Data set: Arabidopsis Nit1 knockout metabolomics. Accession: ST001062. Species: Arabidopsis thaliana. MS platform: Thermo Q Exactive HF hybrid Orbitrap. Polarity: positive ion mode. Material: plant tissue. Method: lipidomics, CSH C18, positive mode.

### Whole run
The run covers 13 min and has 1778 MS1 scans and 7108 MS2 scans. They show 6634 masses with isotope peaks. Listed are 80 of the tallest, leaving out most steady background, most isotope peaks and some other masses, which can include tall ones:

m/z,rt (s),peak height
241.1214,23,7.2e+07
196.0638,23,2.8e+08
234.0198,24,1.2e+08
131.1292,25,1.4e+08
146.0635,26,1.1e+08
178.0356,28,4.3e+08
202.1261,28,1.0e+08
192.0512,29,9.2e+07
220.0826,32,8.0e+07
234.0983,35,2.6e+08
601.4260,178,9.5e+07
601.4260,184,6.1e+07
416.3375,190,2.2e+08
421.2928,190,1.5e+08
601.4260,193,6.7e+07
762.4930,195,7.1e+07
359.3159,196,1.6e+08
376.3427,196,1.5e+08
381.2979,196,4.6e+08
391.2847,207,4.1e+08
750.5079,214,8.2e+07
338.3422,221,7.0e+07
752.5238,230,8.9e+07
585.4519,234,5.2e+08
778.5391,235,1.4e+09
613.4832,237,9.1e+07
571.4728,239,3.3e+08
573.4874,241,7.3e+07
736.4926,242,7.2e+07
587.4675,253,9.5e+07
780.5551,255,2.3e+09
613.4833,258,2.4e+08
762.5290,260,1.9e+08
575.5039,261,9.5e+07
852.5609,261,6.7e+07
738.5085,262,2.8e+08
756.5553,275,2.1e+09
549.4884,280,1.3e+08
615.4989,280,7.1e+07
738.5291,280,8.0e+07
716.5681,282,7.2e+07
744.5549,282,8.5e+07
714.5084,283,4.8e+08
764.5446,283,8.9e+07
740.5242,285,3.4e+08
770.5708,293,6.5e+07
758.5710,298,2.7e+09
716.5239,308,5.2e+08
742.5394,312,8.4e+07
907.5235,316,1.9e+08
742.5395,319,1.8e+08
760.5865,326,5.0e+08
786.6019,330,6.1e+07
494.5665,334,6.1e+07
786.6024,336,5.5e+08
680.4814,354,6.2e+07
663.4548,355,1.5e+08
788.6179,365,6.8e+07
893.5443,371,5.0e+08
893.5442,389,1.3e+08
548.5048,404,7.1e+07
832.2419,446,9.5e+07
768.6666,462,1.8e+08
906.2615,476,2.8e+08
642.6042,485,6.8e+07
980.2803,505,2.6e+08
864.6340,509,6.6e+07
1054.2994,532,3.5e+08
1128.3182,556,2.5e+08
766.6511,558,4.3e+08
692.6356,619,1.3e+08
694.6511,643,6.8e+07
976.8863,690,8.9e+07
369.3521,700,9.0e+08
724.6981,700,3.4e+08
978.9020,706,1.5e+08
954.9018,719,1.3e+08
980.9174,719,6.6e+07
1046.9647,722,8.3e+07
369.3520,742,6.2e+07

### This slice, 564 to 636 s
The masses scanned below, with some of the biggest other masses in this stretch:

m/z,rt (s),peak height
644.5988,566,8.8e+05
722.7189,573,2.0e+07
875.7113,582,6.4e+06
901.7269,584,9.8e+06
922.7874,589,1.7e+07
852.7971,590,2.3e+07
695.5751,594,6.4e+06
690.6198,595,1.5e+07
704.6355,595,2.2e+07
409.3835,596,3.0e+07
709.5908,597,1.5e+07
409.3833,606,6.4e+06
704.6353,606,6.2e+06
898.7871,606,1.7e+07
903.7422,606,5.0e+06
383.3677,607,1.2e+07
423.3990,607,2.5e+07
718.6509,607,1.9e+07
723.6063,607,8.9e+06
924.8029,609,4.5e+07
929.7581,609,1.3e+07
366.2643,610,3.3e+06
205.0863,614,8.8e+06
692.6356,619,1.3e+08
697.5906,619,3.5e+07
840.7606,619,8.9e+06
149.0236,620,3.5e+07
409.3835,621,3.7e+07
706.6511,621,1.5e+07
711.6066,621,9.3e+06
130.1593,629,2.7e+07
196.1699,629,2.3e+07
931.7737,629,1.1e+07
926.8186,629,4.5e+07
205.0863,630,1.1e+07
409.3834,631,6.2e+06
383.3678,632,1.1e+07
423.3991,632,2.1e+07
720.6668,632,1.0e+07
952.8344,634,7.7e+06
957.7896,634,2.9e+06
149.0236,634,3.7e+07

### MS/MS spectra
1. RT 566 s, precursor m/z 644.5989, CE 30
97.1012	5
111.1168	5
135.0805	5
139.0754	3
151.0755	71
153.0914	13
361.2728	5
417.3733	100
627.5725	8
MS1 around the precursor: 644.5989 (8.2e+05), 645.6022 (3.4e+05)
The ion is C42H78NO3+. Confidence 1.00.
Peaks:
  97.1012 C7H13+
  111.1168 C8H15+
  135.0805 C9H11O+
  151.0755 C9H11O2+
  153.0914 C9H13O2+
  417.3733 C28H49O2+
  627.5725 C42H75O3+ loss of NH3

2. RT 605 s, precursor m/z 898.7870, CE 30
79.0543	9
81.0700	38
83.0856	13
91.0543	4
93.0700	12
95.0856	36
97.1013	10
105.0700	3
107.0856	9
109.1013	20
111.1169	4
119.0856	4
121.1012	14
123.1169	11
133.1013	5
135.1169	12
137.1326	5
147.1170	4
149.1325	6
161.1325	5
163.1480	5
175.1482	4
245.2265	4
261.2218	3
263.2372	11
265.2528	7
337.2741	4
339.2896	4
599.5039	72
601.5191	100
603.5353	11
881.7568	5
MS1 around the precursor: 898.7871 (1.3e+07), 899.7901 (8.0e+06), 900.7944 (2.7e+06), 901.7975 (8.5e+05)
[M+NH4]+ of TG 54:5, C57H100O6 (rule-based lipid annotation). Only the total of carbons and double bonds is known.
Peaks:
  79.0543 C6H7+
  81.0700 C6H9+
  83.0856 C6H11+
  91.0543 C7H7+
  93.0700 C7H9+
  95.0856 C7H11+
  97.1013 C7H13+
  107.0856 C8H11+
  109.1013 C8H13+
  111.1169 C8H15+
  123.1169 C9H15+
  133.1013 C10H13+
  135.1169 C10H15+
  137.1326 C10H17+
  147.1170 C11H15+
  149.1325 C11H17+
  161.1325 C12H17+
  163.1480 C12H19+
  263.2372 C18H31O+
  265.2528 C18H33O+
  337.2741 C21H37O3+
  339.2896 C21H39O3+
  599.5039 C39H67O4+
  601.5191 C39H69O4+
  603.5353 C39H71O4+

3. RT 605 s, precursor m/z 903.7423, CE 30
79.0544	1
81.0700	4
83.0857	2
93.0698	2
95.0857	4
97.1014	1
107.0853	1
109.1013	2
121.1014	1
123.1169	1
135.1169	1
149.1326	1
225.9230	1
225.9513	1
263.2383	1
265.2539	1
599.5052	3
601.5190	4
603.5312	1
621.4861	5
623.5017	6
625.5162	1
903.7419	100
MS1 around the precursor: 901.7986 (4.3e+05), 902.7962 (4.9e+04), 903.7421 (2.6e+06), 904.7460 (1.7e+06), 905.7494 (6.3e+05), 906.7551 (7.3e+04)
Elutes with scan 2, and together they fit one molecule, C57H100O6, as [M+NH4]+ there and [M+Na]+ here. That would make the ion C57H100NaO6+.
Peaks:
  79.0544 C6H7+
  81.0700 C6H9+
  83.0857 C6H11+
  93.0698 C7H9+
  95.0857 C7H11+
  97.1014 C7H13+
  107.0853 C8H11+
  109.1013 C8H13+
  123.1169 C9H15+
  135.1169 C10H15+
  149.1326 C11H17+
  265.2539 C18H33O+
  599.5052 C39H67O4+
  621.4861 C39H66NaO4+
  623.5017 C39H68NaO4+
  625.5162 C39H70NaO4+
  903.7419 C57H100NaO6+ (precursor)

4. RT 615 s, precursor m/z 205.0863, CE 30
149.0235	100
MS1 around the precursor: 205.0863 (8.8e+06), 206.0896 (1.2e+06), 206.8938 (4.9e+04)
The ion is C12H13O3+. Confidence 0.97.
Peaks:
  149.0235 C8H5O3+ loss of C4H8

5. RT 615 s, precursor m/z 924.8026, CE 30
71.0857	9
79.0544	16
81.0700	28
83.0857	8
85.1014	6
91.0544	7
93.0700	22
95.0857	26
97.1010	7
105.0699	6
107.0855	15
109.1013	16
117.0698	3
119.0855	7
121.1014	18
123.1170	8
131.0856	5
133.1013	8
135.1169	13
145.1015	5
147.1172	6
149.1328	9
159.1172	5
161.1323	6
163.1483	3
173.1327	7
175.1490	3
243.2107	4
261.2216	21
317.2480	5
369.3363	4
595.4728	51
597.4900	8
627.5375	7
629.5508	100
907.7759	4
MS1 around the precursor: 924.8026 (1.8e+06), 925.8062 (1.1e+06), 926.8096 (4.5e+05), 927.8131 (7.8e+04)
[M+NH4]+ of TG 56:6, C59H102O6 (rule-based lipid annotation).
Peaks:
  71.0857 C5H11+
  79.0544 C6H7+
  81.0700 C6H9+
  83.0857 C6H11+
  85.1014 C6H13+
  91.0544 C7H7+
  93.0700 C7H9+
  95.0857 C7H11+
  97.1010 C7H13+
  105.0699 C8H9+
  107.0855 C8H11+
  109.1013 C8H13+
  119.0855 C9H11+
  123.1170 C9H15+
  131.0856 C10H11+
  133.1013 C10H13+
  135.1169 C10H15+
  145.1015 C11H13+
  147.1172 C11H15+
  149.1328 C11H17+
  159.1172 C12H15+
  161.1323 C12H17+
  173.1327 C13H17+
  243.2107 C18H27+
  261.2216 C18H29O+
  317.2480 C21H33O2+
  595.4728 C39H63O4+
  597.4900 C39H65O4+
  629.5508 C41H73O4+

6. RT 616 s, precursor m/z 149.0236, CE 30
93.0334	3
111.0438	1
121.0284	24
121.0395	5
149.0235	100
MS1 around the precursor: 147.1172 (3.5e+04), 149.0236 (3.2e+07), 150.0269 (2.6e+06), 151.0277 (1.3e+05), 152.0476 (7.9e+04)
The ion is C8H5O3+. Confidence 1.00.
Peaks:
  93.0334 C6H5O+ loss of C2O2
  121.0284 C7H5O2+ loss of CO
  149.0235 C8H5O3+ (precursor)

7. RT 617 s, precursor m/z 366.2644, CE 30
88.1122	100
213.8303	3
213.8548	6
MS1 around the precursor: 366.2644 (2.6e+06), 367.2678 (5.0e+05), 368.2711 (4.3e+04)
The ion is C21H36NO4+. Confidence 0.92.
Peaks:
  88.1122 C5H14N+

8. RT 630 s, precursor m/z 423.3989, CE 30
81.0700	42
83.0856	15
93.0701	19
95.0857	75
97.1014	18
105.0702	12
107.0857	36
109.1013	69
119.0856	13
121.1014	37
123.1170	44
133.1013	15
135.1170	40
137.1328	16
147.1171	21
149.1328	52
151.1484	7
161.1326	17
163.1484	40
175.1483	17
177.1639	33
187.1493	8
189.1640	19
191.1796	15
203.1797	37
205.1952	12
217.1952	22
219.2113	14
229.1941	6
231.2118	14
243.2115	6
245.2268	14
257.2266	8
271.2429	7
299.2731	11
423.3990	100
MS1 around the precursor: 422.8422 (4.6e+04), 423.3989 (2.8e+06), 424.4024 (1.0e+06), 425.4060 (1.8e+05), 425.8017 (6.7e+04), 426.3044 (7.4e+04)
The ion is C31H51+. Confidence 0.92.
Peaks:
  81.0700 C6H9+
  83.0856 C6H11+
  93.0701 C7H9+
  95.0857 C7H11+
  97.1014 C7H13+
  105.0702 C8H9+
  107.0857 C8H11+
  109.1013 C8H13+
  119.0856 C9H11+
  123.1170 C9H15+
  133.1013 C10H13+
  135.1170 C10H15+
  137.1328 C10H17+
  147.1171 C11H15+
  149.1328 C11H17+
  151.1484 C11H19+
  161.1326 C12H17+
  163.1484 C12H19+
  175.1483 C13H19+
  177.1639 C13H21+
  187.1493 C14H19+
  189.1640 C14H21+
  191.1796 C14H23+
  203.1797 C15H23+
  205.1952 C15H25+
  217.1952 C16H25+
  219.2113 C16H27+
  231.2118 C17H27+
  243.2115 C18H27+
  245.2268 C18H29+
  257.2266 C19H29+
  271.2429 C20H31+
  299.2731 C22H35+
  423.3990 C31H51+ (precursor)

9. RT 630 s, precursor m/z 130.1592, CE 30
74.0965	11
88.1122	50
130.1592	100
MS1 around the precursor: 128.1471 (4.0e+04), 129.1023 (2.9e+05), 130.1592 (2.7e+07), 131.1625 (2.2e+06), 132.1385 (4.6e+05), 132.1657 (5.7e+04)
The ion is C8H20N+. Confidence 1.00. Class: Organonitrogen compounds.
Peaks:
  74.0965 C4H12N+ loss of C4H8
  88.1122 C5H14N+ loss of C3H6
  130.1592 C8H20N+ (precursor)

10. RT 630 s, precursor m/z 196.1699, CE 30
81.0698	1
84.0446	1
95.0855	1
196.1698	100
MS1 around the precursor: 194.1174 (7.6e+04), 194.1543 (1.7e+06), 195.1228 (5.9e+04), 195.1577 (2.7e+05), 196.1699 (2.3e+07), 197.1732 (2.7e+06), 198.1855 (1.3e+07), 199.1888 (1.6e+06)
The ion is C12H22NO+. Confidence 1.00.
Peaks:
  81.0698 C6H9+
  84.0446 C4H6NO+
  95.0855 C7H11+
  196.1698 C12H22NO+ (precursor)

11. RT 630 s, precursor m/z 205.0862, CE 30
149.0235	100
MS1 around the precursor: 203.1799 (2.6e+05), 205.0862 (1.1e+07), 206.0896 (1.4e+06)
The ion is C12H13O3+. Confidence 0.97.
Peaks:
  149.0235 C8H5O3+ loss of C4H8

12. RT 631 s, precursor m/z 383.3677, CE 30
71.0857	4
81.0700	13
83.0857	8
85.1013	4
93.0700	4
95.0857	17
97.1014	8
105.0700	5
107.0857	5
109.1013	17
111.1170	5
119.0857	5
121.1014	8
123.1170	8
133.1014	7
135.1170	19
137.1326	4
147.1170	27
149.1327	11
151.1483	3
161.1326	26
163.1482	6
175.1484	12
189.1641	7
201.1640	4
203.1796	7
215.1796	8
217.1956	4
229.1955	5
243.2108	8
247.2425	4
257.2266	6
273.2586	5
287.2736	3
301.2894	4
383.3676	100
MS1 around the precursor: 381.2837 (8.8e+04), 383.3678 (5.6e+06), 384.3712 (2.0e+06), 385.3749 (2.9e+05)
The ion is C28H47+. Confidence 1.00. Class: Steroids and steroid derivatives.
Peaks:
  71.0857 C5H11+
  81.0700 C6H9+
  83.0857 C6H11+
  85.1013 C6H13+
  93.0700 C7H9+
  95.0857 C7H11+
  97.1014 C7H13+
  105.0700 C8H9+
  107.0857 C8H11+
  109.1013 C8H13+
  111.1170 C8H15+
  119.0857 C9H11+
  123.1170 C9H15+
  133.1014 C10H13+
  135.1170 C10H15+
  137.1326 C10H17+
  147.1170 C11H15+
  149.1327 C11H17+
  151.1483 C11H19+
  161.1326 C12H17+
  163.1482 C12H19+
  175.1484 C13H19+
  189.1641 C14H21+
  201.1640 C15H21+
  203.1796 C15H23+
  215.1796 C16H23+
  217.1956 C16H25+
  229.1955 C17H25+
  243.2108 C18H27+
  247.2425 C18H31+
  257.2266 C19H29+
  273.2586 C20H33+
  287.2736 C21H35+ loss of C7H12
  301.2894 C22H37+ loss of C6H10
  383.3676 C28H47+ (precursor)

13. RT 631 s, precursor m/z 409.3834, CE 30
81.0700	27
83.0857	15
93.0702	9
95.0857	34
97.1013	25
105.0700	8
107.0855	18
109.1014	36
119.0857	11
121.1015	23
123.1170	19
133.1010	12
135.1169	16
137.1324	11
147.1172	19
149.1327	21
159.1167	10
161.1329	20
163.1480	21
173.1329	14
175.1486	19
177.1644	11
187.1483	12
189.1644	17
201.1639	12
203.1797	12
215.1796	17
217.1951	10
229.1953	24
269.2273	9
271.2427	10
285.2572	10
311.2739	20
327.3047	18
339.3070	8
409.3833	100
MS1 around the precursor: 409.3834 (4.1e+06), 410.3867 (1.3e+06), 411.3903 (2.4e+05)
The ion is C30H49+. Confidence 1.00.
Peaks:
  81.0700 C6H9+
  83.0857 C6H11+
  93.0702 C7H9+
  95.0857 C7H11+
  97.1013 C7H13+
  105.0700 C8H9+
  107.0855 C8H11+
  109.1014 C8H13+
  119.0857 C9H11+
  123.1170 C9H15+
  133.1010 C10H13+
  135.1169 C10H15+
  137.1324 C10H17+
  147.1172 C11H15+
  149.1327 C11H17+
  159.1167 C12H15+
  161.1329 C12H17+
  163.1480 C12H19+
  173.1329 C13H17+
  175.1486 C13H19+
  177.1644 C13H21+
  187.1483 C14H19+
  189.1644 C14H21+
  201.1639 C15H21+
  203.1797 C15H23+
  215.1796 C16H23+
  217.1951 C16H25+
  229.1953 C17H25+
  269.2273 C20H29+
  271.2427 C20H31+
  285.2572 C21H33+
  311.2739 C23H35+ loss of C7H14
  327.3047 C24H39+ loss of C6H10
  409.3833 C30H49+ (precursor)

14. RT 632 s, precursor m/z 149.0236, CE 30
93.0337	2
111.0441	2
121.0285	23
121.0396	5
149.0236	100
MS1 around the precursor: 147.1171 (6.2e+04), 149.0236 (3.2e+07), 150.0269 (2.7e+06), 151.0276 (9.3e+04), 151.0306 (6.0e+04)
The ion is C8H5O3+. Confidence 1.00.
Peaks:
  93.0337 C6H5O+ loss of C2O2
  121.0285 C7H5O2+ loss of CO
  149.0236 C8H5O3+ (precursor)

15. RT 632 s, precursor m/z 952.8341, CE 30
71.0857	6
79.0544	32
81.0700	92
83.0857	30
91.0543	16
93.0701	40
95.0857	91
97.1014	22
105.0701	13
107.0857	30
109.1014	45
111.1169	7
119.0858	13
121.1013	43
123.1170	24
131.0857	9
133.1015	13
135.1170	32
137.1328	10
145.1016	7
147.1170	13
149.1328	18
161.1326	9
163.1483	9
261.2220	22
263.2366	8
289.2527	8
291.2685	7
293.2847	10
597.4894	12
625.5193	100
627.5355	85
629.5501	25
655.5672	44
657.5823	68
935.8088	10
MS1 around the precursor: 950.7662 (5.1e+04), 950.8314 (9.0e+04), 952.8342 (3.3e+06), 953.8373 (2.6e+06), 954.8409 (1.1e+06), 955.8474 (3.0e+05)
[M+NH4]+ of TG 58:6, C61H106O6 (rule-based lipid annotation). Only the total of carbons and double bonds is known.
Peaks:
  71.0857 C5H11+
  79.0544 C6H7+
  81.0700 C6H9+
  83.0857 C6H11+
  91.0543 C7H7+
  93.0701 C7H9+
  95.0857 C7H11+
  97.1014 C7H13+
  105.0701 C8H9+
  107.0857 C8H11+
  109.1014 C8H13+
  111.1169 C8H15+
  119.0858 C9H11+
  123.1170 C9H15+
  131.0857 C10H11+
  133.1015 C10H13+
  135.1170 C10H15+
  137.1328 C10H17+
  145.1016 C11H13+
  147.1170 C11H15+
  149.1328 C11H17+
  161.1326 C12H17+
  163.1483 C12H19+
  261.2220 C18H29O+
  263.2366 C18H31O+
  289.2527 C20H33O+
  291.2685 C20H35O+
  293.2847 C20H37O+
  597.4894 C39H65O4+
  625.5193 C41H69O4+
  627.5355 C41H71O4+
  629.5501 C41H73O4+
  655.5672 C43H75O4+
  657.5823 C43H77O4+
  935.8088 C61H107O6+ loss of NH3

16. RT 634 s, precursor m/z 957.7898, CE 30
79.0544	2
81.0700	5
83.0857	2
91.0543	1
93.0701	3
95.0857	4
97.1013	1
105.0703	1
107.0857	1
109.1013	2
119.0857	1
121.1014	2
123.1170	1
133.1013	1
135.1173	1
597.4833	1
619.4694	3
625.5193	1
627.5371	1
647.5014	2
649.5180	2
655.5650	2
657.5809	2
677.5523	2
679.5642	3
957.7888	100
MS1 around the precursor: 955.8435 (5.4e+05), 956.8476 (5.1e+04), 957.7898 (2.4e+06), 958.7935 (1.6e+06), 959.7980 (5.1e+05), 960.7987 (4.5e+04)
Comes out with scan 15, and together they fit one molecule, C61H106O6, as [M+NH4]+ there and [M+Na]+ here. The ion is then C61H106NaO6+.
Peaks:
  79.0544 C6H7+
  81.0700 C6H9+
  83.0857 C6H11+
  91.0543 C7H7+
  93.0701 C7H9+
  95.0857 C7H11+
  97.1013 C7H13+
  105.0703 C8H9+
  107.0857 C8H11+
  109.1013 C8H13+
  119.0857 C9H11+
  123.1170 C9H15+
  133.1013 C10H13+
  135.1173 C10H15+
  619.4694 C39H64NaO4+
  625.5193 C41H69O4+
  627.5371 C41H71O4+
  647.5014 C41H68NaO4+
  677.5523 C45H73O4+
  679.5642 C43H76NaO4+
  957.7888 C61H106NaO6+ (precursor)

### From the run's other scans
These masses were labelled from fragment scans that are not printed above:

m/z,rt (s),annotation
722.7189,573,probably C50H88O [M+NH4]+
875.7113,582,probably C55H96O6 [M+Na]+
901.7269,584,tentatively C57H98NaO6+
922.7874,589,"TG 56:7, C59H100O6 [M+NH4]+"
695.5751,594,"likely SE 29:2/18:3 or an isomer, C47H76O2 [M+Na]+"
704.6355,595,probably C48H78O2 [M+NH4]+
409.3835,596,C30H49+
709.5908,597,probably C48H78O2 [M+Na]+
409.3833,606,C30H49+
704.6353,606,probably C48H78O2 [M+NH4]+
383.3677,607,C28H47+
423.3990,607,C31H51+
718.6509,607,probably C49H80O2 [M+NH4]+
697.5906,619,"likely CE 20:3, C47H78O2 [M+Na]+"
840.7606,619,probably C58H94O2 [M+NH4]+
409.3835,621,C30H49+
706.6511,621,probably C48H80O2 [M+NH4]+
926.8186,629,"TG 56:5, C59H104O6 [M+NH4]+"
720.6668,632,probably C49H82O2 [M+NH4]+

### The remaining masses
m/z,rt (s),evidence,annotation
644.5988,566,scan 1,C42H78NO3+
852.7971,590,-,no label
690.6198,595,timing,probably [M+NH4]+ of the molecule that gives 695.5751 (likely SE 29:2/18:3 or an isomer)
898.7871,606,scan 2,"TG 54:5, C57H100O6 [M+NH4]+"
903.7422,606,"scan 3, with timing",probably [M+Na]+ of the molecule that gives 898.7871 (TG 54:5)
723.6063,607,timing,probably [M+Na]+ of the molecule that gives 718.6509 (C49H80O2)
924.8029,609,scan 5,"TG 56:6, C59H102O6 [M+NH4]+"
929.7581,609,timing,probably [M+Na]+ of the molecule that gives 924.8029 (TG 56:6)
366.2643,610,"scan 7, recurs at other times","C21H36NO4+ (perhaps background, or a peak's tail)"
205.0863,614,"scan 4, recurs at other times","C12H13O3+ (perhaps background, or a peak's tail)"
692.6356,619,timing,probably [M+NH4]+ of the molecule that gives 697.5906 (likely CE 20:3)
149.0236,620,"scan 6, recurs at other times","C8H5O3+ (perhaps background, or a peak's tail)"
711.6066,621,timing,probably [M+Na]+ of the molecule that gives 706.6511 (C48H80O2)
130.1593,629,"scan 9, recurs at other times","C8H20N+ (perhaps background, or a peak's tail)"
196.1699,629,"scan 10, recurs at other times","C12H22NO+ (perhaps background, or a peak's tail)"
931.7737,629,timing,probably [M+Na]+ of the molecule that gives 926.8186 (TG 56:5)
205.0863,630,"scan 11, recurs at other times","C12H13O3+ (perhaps background, or a peak's tail)"
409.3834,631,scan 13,C30H49+
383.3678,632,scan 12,C28H47+
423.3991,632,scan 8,C31H51+
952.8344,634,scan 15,"TG 58:6, C61H106O6 [M+NH4]+"
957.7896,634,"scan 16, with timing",probably [M+Na]+ of the molecule that gives 952.8344 (TG 58:6)
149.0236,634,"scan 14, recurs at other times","C8H5O3+ (perhaps background, or a peak's tail)"

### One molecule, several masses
- At 594 s, 2 masses probably come from one molecule, likely SE 29:2/18:3 or an isomer (C47H76O2): 695.5751 [M+Na]+ and 690.6198 [M+NH4]+.
- At 606 s, 2 masses probably come from one molecule, TG 54:5 (C57H100O6): 898.7871 [M+NH4]+ and 903.7422 [M+Na]+.
- At 607 s, 2 masses probably come from one molecule, C49H80O2: 718.6509 [M+NH4]+ and 723.6063 [M+Na]+.
- At 609 s, 2 masses probably come from one molecule, TG 56:6 (C59H102O6): 924.8029 [M+NH4]+ and 929.7581 [M+Na]+.
- At 619 s, 2 masses probably come from one molecule, likely CE 20:3 (C47H78O2): 697.5906 [M+Na]+ and 692.6356 [M+NH4]+.
- At 621 s, 2 masses probably come from one molecule, C48H80O2: 706.6511 [M+NH4]+ and 711.6066 [M+Na]+.
- At 629 s, 2 masses probably come from one molecule, TG 56:5 (C59H104O6): 926.8186 [M+NH4]+ and 931.7737 [M+Na]+.
- At 634 s, 2 masses probably come from one molecule, TG 58:6 (C61H106O6): 952.8344 [M+NH4]+ and 957.7896 [M+Na]+.